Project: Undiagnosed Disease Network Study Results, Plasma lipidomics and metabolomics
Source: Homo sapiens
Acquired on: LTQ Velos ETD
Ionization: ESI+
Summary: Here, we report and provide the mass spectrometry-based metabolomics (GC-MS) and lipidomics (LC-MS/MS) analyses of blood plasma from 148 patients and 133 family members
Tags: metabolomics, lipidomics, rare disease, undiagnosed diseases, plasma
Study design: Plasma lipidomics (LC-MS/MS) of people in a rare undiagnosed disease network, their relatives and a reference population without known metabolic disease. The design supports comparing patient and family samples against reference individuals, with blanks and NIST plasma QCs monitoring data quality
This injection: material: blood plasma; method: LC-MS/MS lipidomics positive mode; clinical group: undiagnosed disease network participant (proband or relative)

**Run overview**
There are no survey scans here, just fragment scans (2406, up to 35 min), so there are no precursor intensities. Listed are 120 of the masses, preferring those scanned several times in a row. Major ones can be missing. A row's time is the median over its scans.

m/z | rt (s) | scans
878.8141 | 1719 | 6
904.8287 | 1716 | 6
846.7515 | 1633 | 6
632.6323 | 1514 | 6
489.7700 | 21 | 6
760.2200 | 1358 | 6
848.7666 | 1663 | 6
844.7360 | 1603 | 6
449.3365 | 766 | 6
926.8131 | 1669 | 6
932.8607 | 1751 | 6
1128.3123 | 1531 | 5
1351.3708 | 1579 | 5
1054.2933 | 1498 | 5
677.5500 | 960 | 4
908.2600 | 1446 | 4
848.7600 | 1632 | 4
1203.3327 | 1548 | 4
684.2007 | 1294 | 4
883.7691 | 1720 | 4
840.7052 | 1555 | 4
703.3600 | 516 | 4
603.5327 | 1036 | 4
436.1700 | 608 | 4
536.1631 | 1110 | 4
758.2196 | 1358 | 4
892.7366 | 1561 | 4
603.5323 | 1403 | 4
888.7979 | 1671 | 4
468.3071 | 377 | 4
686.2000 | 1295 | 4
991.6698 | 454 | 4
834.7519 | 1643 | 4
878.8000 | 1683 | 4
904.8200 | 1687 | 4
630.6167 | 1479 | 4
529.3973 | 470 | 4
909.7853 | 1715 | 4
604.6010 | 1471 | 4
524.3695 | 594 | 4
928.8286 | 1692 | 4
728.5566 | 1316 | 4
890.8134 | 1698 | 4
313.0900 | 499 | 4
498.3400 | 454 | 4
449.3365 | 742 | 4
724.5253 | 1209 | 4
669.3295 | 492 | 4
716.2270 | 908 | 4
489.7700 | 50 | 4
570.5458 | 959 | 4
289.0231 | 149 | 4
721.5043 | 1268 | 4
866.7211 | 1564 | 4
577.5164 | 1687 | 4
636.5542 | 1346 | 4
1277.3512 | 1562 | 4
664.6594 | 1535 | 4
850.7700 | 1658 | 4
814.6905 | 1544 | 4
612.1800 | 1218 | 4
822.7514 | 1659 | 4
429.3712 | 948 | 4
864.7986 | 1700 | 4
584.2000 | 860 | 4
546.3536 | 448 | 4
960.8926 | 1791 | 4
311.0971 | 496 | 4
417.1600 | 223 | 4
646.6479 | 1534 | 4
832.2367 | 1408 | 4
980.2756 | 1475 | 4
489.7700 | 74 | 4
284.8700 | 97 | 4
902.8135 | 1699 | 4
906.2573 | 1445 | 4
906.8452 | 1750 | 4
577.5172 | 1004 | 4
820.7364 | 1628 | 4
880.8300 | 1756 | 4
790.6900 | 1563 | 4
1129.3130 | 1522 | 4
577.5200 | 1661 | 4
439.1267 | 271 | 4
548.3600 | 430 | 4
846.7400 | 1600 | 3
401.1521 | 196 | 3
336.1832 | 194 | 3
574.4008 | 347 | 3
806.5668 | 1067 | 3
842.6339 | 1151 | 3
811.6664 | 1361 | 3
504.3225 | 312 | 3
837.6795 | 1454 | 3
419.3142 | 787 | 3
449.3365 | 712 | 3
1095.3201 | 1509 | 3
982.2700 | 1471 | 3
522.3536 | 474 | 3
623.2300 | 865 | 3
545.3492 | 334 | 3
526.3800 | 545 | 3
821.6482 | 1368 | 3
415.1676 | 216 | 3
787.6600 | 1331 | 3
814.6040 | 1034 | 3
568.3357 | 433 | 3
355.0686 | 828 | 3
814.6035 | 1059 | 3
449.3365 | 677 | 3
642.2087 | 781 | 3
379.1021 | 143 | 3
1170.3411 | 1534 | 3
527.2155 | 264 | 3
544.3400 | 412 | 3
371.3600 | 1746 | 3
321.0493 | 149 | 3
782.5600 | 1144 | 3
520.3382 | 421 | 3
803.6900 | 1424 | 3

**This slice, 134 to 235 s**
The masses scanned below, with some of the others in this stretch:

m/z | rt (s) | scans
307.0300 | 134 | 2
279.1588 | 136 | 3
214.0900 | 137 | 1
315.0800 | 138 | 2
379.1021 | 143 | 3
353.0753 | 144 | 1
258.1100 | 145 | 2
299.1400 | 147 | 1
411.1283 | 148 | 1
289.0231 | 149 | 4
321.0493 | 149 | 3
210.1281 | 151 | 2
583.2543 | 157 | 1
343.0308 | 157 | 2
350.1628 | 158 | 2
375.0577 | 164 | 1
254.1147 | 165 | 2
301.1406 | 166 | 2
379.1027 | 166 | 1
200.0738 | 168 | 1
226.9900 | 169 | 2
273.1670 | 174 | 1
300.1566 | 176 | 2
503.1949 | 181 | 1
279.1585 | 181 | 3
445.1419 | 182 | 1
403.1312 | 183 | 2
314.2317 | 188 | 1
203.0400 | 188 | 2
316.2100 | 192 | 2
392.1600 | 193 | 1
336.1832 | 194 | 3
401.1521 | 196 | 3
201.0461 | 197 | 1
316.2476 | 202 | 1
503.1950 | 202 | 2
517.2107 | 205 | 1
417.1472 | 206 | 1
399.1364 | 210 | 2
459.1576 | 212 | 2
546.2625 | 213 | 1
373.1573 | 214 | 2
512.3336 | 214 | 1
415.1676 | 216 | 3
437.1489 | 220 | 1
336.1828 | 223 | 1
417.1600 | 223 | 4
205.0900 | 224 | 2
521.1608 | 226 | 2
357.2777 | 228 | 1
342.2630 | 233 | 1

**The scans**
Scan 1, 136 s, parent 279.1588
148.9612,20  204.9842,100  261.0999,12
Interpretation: Ion formula C16H23O4+; adduct and structure open. This scan alone may not settle the call. Much of the strong signal is not assigned to this ion.

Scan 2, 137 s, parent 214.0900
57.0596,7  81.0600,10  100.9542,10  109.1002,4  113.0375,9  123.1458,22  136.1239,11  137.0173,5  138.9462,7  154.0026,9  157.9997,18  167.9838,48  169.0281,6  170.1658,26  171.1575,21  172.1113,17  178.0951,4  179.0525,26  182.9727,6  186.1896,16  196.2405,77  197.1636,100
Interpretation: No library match. No formula scored well. Mass differences fit H2O + NH3 to 179.0525.

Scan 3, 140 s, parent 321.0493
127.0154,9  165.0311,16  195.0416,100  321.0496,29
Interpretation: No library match. Formula candidates: C8H19O9P2+ 0.69; C14H15ClNaO5+ 0.08. Top candidate: [M+H]+ of C8H18O9P2. If C8H19O9P2+: fragment formulas: 195.0416 C6H12O5P+, 165.0311 C5H10O4P+, 127.0154 C2H8O4P+.

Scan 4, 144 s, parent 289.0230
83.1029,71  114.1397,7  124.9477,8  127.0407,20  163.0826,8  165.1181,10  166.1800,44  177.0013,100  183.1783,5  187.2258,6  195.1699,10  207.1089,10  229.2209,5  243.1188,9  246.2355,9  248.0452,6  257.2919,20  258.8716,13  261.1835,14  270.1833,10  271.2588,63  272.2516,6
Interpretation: Ion formula C7H15O8P2+; adduct and structure open. This scan alone may not settle the call. Much of the strong signal is not assigned to this ion.

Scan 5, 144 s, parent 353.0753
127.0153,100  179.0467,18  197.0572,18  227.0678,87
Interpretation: C9H23O10P2+; most likely C9H22O10P2 as [M+H]+. No structure assigned. Estimated probability 0.83.
Annotated peaks:
  m/z 127.0153 C2H8O4P+
  m/z 179.0467 C6H12O4P+
  m/z 197.0572 C6H14O5P+
  m/z 227.0678 C7H16O6P+
Structure candidates for C9H22O10P2 [M+H]+, most likely first:
  COP(=O)(OC)OCC(CO)(CO)COP(=O)(OC)OC (in silico) 0.18
  something else 0.82

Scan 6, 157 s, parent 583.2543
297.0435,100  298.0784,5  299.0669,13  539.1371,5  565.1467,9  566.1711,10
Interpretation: Best ion formula, uncertain: C33H35N4O6+. This scan alone may not settle the call. Estimated probability 0.77.
Annotated peaks:
  m/z 299.0669 C15H11N2O5+

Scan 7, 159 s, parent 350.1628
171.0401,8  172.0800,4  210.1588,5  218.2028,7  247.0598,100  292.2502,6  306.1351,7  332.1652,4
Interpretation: Ion formula C18H25ClN3O2+; adduct and structure open. This scan alone may not settle the call. Much of the strong signal is not assigned to this ion.

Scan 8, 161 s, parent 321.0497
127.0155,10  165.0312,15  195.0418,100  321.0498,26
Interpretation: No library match. Formula candidates: C8H19O9P2+ 0.28.

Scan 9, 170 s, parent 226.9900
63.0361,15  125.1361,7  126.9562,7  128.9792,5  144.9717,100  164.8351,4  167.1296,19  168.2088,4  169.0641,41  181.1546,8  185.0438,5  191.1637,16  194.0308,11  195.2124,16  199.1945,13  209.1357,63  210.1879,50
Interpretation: Likely inorganic or metal-containing ion. This scan alone may not settle the call. Estimated probability 0.78.

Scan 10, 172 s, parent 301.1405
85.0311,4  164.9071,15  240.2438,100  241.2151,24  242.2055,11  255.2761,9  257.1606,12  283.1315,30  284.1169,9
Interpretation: Ion formula C16H22NaO4+; adduct and structure open. This ion alone may not settle the call.

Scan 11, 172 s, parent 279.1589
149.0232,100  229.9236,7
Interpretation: C16H23O4+; most likely C16H22O4 as [M+H]+. No structure assigned. Estimated probability 0.83. Class: Benzene and substituted derivatives.
Annotated peaks:
  m/z 149.0232 C8H5O3+
Structure candidates for C16H22O4 [M+H]+, most likely first:
  Dibutyl phthalate, CCCCOC(=O)c1ccccc1C(=O)OCCCC 0.13
  Diisobutyl phthalate, CC(C)COC(=O)c1ccccc1C(=O)OCC(C)C 0.06
  Octyl hydrogen phthalate, CCCCCCCCOC(=O)c1ccccc1C(=O)O 0.05
  something else 0.76

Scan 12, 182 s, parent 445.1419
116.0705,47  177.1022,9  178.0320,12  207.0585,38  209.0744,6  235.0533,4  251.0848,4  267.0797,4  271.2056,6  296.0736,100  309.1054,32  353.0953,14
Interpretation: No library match. Formula candidates: C22H25N2O6S+ 0.37. Low-mass fragments fit 116.0705 C5H10NO2+.

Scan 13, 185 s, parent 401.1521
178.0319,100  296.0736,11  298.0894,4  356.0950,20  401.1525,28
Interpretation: [M+H]+ of C21H24N2O4S; best candidate, uncertain: CC(=O)OC1C(=O)N(CCN(C)C)c2ccccc2SC1c1ccc(O)cc1. Estimated probability 0.55. Class: Benzothiazepines.
Annotated peaks:
  m/z 178.0319 C9H8NOS+
  m/z 296.0736 C17H14NO2S+
  m/z 298.0894 C17H16NO2S+
  m/z 356.0950 C19H18NO4S+ (C2H7N lost)
  m/z 401.1525 C21H25N2O4S+ (precursor)
Structure candidates for C21H24N2O4S [M+H]+, most likely first:
  CC(=O)OC1C(=O)N(CCN(C)C)c2ccccc2SC1c1ccc(O)cc1 0.55
  N-Desmethyl Diltiazem, CNCCN1C(=O)C(OC(C)=O)C(c2ccc(OC)cc2)Sc2ccccc21 0.13
  something else 0.32

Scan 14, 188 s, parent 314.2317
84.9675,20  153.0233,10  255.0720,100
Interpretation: Best ion formula, uncertain: C17H32NO4+. This scan alone may not settle the call. Much of the strong signal is not assigned to this ion.

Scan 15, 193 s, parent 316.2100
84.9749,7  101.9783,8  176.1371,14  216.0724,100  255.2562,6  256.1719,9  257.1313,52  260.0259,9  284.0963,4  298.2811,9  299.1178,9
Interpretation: Best ion formula, uncertain: C16H30NO5+. This scan alone may not settle the call. Much of the strong signal is not assigned to this ion.

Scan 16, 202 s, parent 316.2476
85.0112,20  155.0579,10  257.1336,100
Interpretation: Best ion formula, uncertain: C17H34NO4+. Much of the strong signal is not assigned to this ion.

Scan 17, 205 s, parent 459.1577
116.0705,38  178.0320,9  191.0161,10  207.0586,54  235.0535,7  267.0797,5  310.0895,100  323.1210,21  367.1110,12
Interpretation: C23H27N2O6S+; most likely C23H26N2O6S as [M+H]+. No structure assigned. Estimated probability 0.88.
Annotated peaks:
  m/z 116.0705 C5H10NO2+
  m/z 178.0320 C9H8NOS+
  m/z 191.0161 C10H7O2S+
  m/z 207.0586 C10H11N2OS+
  m/z 310.0895 C18H16NO2S+
  m/z 323.1210 C19H19N2OS+
  m/z 367.1110 C20H19N2O3S+ (C3H8O3 lost)
Structure candidates for C23H26N2O6S [M+H]+, most likely first:
  COC(=O)N(C)CCN1C(=O)C(OC(C)=O)C(c2ccc(OC)cc2)Sc2ccccc21 (in silico) 0.22
  something else 0.78

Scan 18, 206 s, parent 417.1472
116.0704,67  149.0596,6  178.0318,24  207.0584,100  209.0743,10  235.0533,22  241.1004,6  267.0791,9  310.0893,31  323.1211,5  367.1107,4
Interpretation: Best ion formula, uncertain: C21H25N2O5S+. This ion alone may not settle the call. Estimated probability 0.61.
Annotated peaks:
  m/z 116.0704 C5H10NO2+
  m/z 149.0596 C9H9O2+
  m/z 178.0318 C9H8NOS+
  m/z 207.0584 C10H11N2OS+
  m/z 209.0743 C10H13N2OS+
  m/z 310.0893 C18H16NO2S+
  m/z 323.1211 C19H19N2OS+ (C2H6O4 lost)
  m/z 367.1107 C20H19N2O3S+

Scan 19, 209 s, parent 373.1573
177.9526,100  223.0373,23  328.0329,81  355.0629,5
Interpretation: Ion formula C20H25N2O3S+; adduct and structure open. This scan alone may not settle the call. Much of the strong signal is not assigned to this ion.

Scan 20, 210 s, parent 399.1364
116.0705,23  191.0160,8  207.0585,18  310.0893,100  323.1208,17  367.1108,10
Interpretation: C21H23N2O4S+; most likely C21H22N2O4S as [M+H]+. No structure assigned. Estimated probability 0.70.
Annotated peaks:
  m/z 116.0705 C5H10NO2+
  m/z 191.0160 C10H7O2S+
  m/z 207.0585 C10H11N2OS+
  m/z 310.0893 C18H16NO2S+ (C3H7NO2 lost)
  m/z 323.1208 C19H19N2OS+ (C2H4O3 lost)
  m/z 367.1108 C20H19N2O3S+ (CH4O lost)

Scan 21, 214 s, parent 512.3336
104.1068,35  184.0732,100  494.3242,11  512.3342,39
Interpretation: Tentatively the lipid LPC 16:0;O (C24H50NO8P, [M+H]+). Estimated probability 0.99.
Annotated peaks:
  m/z 104.1068 C5H14NO+
  m/z 184.0732 C5H15NO4P+
  m/z 494.3242 C24H49NO7P+ (H2O lost)
  m/z 512.3342 C24H51NO8P+ (precursor)

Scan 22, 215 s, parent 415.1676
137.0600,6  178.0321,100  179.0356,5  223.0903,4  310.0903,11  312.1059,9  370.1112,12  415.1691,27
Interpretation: [M+H]+ of Diltiazem (C22H26N2O4S); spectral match. COc1ccc(C2Sc3ccccc3N(CCN(C)C)C(=O)C2OC(C)=O)cc1 Regioisomers cannot be ruled out by MS2. Belongs to Organoheterocyclic compounds > Benzothiazepines.
Annotated peaks:
  m/z 137.0600 C8H9O2+
  m/z 178.0321 C9H8NOS+
  m/z 223.0903 C11H15N2OS+
  m/z 310.0903 C18H16NO2S+
  m/z 312.1059 C18H18NO2S+
  m/z 370.1112 C20H20NO4S+ (C2H7N lost)
  m/z 415.1691 C22H27N2O4S+ (precursor)

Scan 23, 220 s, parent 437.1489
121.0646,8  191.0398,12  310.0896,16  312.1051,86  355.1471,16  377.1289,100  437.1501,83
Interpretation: Comes out with scan 22, and the two masses fit one molecule, C22H26N2O4S, as [M+H]+ there and [M+Na]+ here. [M+Na]+ of C22H26N2O4S; best candidate, uncertain: Diltiazem, COc1ccc(C2Sc3ccccc3N(CCN(C)C)C(=O)C2OC(C)=O)cc1. Estimated probability 0.62. Class: Benzothiazepines.
Annotated peaks:
  m/z 121.0646 C8H9O+
  m/z 191.0398 C10H9NOS+•
  m/z 310.0896 C18H16NO2S+
  m/z 312.1051 C18H18NO2S+
  m/z 355.1471 C20H23N2O2S+ (C2H3NaO2 lost)
  m/z 377.1289 C20H22N2NaO2S+ (C2H4O2 lost)
  m/z 437.1501 C22H26N2NaO4S+ (precursor)
Structure candidates for C22H26N2O4S [M+Na]+, most likely first:
  Diltiazem, COc1ccc(C2Sc3ccccc3N(CCN(C)C)C(=O)C2OC(C)=O)cc1 0.62
  CNCCCN1C(=O)C(OC(C)=O)C(c2ccc(OC)cc2)Sc2ccccc21 (in silico) 0.03
  something else 0.35

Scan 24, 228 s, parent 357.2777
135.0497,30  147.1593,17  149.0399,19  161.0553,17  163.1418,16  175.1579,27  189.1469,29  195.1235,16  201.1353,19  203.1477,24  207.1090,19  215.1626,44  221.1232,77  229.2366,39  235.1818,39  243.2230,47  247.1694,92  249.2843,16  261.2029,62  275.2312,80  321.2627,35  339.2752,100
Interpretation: Best ion formula, uncertain: C24H37O2+. Much of the strong signal is not assigned to this ion.

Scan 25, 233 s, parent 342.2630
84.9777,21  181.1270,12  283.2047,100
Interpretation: Best ion formula, uncertain: C19H36NO4+. This scan alone may not settle the call. Much of the strong signal is not assigned to this ion.

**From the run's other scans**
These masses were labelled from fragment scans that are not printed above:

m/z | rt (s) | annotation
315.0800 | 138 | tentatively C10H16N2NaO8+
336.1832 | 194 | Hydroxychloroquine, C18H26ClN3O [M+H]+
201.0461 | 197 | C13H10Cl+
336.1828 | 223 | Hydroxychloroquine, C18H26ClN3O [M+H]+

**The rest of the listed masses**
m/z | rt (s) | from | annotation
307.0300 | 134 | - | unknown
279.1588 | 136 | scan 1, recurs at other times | probably C16H23O4+ (the spectrum may be mixed) (perhaps background, or a peak's tail)
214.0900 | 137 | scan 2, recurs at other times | unknown (perhaps background, or a peak's tail)
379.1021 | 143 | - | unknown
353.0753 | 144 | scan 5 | probably C9H22O10P2 [M+H]+
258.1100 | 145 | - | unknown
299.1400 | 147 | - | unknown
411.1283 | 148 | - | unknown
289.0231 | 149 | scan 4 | probably C7H15O8P2+ (the spectrum may be mixed)
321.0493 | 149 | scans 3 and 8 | unknown
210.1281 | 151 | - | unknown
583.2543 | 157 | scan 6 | tentatively C33H35N4O6+
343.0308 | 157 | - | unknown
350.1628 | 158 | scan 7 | probably C18H25ClN3O2+ (the spectrum may be mixed)
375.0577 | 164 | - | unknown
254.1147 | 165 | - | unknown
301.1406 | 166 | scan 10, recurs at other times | probably C16H22NaO4+ (perhaps background, or a peak's tail)
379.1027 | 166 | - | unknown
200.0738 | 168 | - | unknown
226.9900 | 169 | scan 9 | probably an inorganic or metal-containing ion
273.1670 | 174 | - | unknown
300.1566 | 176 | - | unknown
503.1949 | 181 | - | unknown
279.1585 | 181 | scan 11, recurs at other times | probably C16H22O4 [M+H]+ (perhaps background, or a peak's tail)
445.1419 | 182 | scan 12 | unknown
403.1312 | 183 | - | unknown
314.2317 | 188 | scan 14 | tentatively C17H32NO4+ (the spectrum may be mixed)
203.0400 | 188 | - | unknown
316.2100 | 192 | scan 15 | tentatively C16H30NO5+ (the spectrum may be mixed)
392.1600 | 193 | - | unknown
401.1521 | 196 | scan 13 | tentatively CC(=O)OC1C(=O)N(CCN(C)C)c2ccccc2SC1c1ccc(O)cc1, C21H24N2O4S [M+H]+
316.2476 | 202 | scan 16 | tentatively C17H34NO4+ (the spectrum may be mixed)
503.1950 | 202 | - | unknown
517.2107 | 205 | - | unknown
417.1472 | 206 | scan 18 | tentatively C21H25N2O5S+
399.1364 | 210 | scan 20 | probably C21H22N2O4S [M+H]+
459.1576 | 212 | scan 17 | probably C23H26N2O6S [M+H]+
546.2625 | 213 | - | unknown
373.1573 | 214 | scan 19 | probably C20H25N2O3S+ (the spectrum may be mixed)
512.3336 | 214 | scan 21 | tentatively LPC 16:0;O, C24H50NO8P [M+H]+
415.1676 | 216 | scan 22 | putatively Diltiazem, C22H26N2O4S [M+H]+
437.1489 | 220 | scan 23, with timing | probably [M+Na]+ of the molecule that gives 415.1676 (putatively Diltiazem)
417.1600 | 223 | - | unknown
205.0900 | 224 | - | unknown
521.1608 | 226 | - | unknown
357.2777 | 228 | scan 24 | tentatively C24H37O2+ (the spectrum may be mixed)
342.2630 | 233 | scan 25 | tentatively C19H36NO4+ (the spectrum may be mixed)

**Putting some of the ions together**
- At 216 s, 2 masses probably come from one molecule, putatively Diltiazem (C22H26N2O4S): 415.1676 [M+H]+ and 437.1489 [M+Na]+.